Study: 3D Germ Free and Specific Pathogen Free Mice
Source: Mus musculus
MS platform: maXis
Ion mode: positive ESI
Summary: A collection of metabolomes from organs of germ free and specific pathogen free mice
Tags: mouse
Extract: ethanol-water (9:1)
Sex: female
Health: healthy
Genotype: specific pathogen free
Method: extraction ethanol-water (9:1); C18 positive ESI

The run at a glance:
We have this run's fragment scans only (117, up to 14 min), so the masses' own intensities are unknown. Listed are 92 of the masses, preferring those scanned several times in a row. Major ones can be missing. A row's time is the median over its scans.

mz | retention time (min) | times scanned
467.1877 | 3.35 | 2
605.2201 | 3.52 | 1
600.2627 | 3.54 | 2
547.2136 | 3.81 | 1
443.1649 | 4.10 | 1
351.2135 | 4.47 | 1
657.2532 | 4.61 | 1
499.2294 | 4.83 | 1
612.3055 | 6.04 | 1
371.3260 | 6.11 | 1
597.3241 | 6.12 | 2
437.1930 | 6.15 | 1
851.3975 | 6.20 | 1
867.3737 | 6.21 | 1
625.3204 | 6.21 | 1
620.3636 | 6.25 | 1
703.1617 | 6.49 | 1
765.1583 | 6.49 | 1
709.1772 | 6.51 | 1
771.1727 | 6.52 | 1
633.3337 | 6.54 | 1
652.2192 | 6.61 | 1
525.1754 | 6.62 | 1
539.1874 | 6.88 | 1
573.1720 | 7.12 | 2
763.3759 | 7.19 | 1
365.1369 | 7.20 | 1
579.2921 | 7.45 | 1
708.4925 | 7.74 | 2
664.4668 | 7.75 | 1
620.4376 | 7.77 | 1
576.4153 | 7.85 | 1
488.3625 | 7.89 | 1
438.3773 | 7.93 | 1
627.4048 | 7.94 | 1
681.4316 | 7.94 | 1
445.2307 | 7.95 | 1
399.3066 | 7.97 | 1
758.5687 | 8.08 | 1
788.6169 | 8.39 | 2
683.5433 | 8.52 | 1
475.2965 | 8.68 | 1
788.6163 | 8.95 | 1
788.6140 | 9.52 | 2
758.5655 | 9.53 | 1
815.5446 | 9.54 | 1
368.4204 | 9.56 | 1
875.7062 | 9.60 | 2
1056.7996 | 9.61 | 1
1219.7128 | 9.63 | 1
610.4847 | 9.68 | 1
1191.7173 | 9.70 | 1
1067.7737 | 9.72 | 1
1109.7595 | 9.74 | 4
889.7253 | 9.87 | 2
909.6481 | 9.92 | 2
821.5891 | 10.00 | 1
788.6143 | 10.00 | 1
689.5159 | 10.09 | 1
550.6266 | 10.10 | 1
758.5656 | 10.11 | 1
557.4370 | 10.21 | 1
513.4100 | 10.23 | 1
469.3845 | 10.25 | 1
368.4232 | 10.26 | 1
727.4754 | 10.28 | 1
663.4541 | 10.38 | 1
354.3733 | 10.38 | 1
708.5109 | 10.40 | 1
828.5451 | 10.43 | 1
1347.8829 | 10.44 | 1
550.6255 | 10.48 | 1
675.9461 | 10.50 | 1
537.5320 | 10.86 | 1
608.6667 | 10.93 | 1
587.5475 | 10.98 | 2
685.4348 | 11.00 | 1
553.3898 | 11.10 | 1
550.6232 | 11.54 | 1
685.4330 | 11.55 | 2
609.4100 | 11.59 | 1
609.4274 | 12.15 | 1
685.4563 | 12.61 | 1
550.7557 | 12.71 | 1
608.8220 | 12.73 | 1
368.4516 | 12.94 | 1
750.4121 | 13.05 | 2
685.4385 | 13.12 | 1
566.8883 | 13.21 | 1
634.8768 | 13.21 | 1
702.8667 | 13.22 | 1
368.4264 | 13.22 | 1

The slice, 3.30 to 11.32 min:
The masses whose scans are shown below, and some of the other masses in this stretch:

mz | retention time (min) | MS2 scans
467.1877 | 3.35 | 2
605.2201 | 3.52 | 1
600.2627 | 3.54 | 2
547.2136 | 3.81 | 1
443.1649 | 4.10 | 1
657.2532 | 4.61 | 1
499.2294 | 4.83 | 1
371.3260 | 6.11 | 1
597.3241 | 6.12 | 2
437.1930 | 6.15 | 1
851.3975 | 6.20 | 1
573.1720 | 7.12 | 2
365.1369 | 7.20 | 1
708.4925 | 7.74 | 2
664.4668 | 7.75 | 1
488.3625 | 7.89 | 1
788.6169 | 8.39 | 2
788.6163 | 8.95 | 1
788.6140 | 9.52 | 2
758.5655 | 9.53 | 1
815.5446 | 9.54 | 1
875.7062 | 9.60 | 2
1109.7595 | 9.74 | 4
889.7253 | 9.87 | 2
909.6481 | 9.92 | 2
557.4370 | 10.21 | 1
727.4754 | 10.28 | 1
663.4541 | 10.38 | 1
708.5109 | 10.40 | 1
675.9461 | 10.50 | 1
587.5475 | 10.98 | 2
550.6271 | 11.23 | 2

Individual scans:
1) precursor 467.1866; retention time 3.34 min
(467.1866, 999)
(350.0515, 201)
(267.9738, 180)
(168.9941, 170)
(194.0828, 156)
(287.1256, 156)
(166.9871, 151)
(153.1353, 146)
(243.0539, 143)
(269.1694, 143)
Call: Tentative composition C21H32NaO10+. A better scan would help confirm this.

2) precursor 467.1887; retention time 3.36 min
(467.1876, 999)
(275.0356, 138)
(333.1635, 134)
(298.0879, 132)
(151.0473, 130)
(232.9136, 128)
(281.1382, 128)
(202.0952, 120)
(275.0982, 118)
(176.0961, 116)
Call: Tentative composition C21H32NaO10+. A better scan would help confirm this.

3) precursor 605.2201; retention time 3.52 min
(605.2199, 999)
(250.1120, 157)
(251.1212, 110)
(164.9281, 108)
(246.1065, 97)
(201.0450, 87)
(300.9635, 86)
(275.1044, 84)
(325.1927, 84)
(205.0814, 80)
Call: Ion formula C28H38NaO13+; adduct and structure open. Another ion of the same compound would help confirm this.

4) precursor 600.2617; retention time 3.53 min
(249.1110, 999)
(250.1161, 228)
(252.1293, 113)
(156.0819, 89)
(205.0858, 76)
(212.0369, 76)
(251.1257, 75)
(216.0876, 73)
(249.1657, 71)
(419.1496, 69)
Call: [M+NH4]+ of C28H38O13; probably Lyoniresinol 9'-glucoside, COc1cc(C2c3c(cc(OC)c(O)c3OC)CC(CO)C2COC2OC(CO)C(O)C(O)C2O)cc(OC)c1O or a near isomer.
Peak formulas, by exact mass: m/z 205.0858 C12H13O3+; m/z 216.0876 C9H14NO5+; m/z 249.1110 C14H17O4+
Chance of each structure for C28H38O13 [M+NH4]+: Lyoniresinol 9'-glucoside, COc1cc(C2c3c(cc(OC)c(O)c3OC)CC(CO)C2COC2OC(CO)C(O)C(O)C2O)cc(OC)c1O 0.11; COc1cc(C2c3c(cc(OC)c(OC)c3O)CC(CO)C2COC2OC(CO)C(O)C(O)C2O)cc(OC)c1O 0.11; none of these 0.78

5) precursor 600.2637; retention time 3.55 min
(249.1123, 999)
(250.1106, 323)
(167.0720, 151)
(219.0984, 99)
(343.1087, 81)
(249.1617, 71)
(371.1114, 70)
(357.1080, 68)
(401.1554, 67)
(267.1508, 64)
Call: Tentatively COc1cc(C2c3cc(OC)c(OC)c(O)c3CC(CO)C2CO)cc(OC)c1OC1OC(CO)C(O)C(O)C1O or a related isomer (C28H38O13, [M+NH4]+).
Peak formulas, by exact mass: m/z 167.0720 C12H9N+•; m/z 249.1123 C14H17O4+

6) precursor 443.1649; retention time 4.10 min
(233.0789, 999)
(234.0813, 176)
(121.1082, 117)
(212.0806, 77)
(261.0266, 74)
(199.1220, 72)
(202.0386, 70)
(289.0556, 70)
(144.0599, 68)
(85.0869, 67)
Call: Tentative composition C22H28NaO8+. A better scan would help confirm this.
Peak formulas, by exact mass: m/z 233.0789 C11H14NaO4+

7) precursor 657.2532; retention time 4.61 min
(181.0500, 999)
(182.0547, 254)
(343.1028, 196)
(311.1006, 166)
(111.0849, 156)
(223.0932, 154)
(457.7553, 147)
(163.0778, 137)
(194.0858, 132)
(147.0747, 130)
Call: Formula: undetermined. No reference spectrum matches.

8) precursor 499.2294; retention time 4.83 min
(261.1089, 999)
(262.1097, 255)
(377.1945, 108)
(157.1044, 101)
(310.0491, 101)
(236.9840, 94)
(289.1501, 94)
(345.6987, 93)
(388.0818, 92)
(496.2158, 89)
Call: Tentative composition C26H36NaO8+. A better scan would help confirm this.
Peak formulas, by exact mass: m/z 261.1089 C13H18NaO4+

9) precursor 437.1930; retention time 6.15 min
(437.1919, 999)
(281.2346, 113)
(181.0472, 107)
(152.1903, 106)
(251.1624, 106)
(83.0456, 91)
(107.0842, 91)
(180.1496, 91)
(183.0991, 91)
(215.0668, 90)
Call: Tentative composition C24H30NaO6+. A better scan would help confirm this.

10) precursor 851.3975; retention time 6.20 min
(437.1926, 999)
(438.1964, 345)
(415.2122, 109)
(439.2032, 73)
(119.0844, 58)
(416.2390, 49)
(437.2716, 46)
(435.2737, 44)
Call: Tentative composition C48H60NaO12+. A better scan would help confirm this.
Peak formulas, by exact mass: m/z 415.2122 C24H31O6+

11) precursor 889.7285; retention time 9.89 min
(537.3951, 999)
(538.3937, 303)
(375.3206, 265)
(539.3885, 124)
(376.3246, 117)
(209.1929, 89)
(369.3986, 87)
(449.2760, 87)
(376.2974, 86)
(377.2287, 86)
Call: Tentative composition C58H97O6+.
Peak formulas, by exact mass: m/z 377.2287 C29H29+; m/z 537.3951 C35H53O4+

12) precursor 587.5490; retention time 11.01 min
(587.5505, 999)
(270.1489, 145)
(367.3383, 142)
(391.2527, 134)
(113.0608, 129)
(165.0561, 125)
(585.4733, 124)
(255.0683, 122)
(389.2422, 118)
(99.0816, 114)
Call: Tentative composition C36H72N2NaO2+. Another ion of the same compound would help confirm this.

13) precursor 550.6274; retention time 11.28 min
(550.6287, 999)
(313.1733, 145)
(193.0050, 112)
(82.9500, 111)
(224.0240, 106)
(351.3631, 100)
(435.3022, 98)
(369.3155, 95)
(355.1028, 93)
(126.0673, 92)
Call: Tentative composition C38H80N+.

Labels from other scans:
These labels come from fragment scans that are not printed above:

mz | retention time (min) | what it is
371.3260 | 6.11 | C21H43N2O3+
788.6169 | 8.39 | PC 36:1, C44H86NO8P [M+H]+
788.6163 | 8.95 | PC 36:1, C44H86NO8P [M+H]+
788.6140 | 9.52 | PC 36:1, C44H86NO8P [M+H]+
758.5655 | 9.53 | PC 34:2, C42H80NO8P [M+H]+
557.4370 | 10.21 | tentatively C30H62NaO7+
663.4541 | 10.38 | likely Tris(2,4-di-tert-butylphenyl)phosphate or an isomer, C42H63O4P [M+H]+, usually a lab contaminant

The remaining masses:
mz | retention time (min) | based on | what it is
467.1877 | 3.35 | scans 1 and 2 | tentatively C21H32NaO10+
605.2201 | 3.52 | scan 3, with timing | probably [M+Na]+ of the molecule that gives 600.2627 (likely Lyoniresinol 9'-glucoside or an isomer)
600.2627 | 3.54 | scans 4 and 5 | likely Lyoniresinol 9'-glucoside or an isomer, C28H38O13 [M+NH4]+
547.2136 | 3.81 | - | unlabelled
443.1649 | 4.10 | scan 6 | tentatively C22H28NaO8+
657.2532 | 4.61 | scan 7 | unlabelled
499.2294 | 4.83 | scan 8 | tentatively C26H36NaO8+
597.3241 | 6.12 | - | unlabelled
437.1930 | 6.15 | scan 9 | tentatively C24H30NaO6+
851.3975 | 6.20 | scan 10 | tentatively C48H60NaO12+
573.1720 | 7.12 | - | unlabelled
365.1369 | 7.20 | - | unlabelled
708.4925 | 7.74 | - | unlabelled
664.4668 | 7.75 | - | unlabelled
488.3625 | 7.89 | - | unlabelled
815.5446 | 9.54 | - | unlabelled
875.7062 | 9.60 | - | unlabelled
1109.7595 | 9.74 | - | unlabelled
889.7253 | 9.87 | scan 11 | tentatively C58H97O6+
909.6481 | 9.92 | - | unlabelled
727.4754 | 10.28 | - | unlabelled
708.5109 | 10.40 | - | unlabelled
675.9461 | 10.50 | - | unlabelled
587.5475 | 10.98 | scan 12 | tentatively C36H72N2NaO2+
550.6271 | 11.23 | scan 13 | tentatively C38H80N+

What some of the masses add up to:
- At 3.54 min, 2 masses probably come from one molecule, likely Lyoniresinol 9'-glucoside or an isomer (C28H38O13): 600.2627 [M+NH4]+ and 605.2201 [M+Na]+.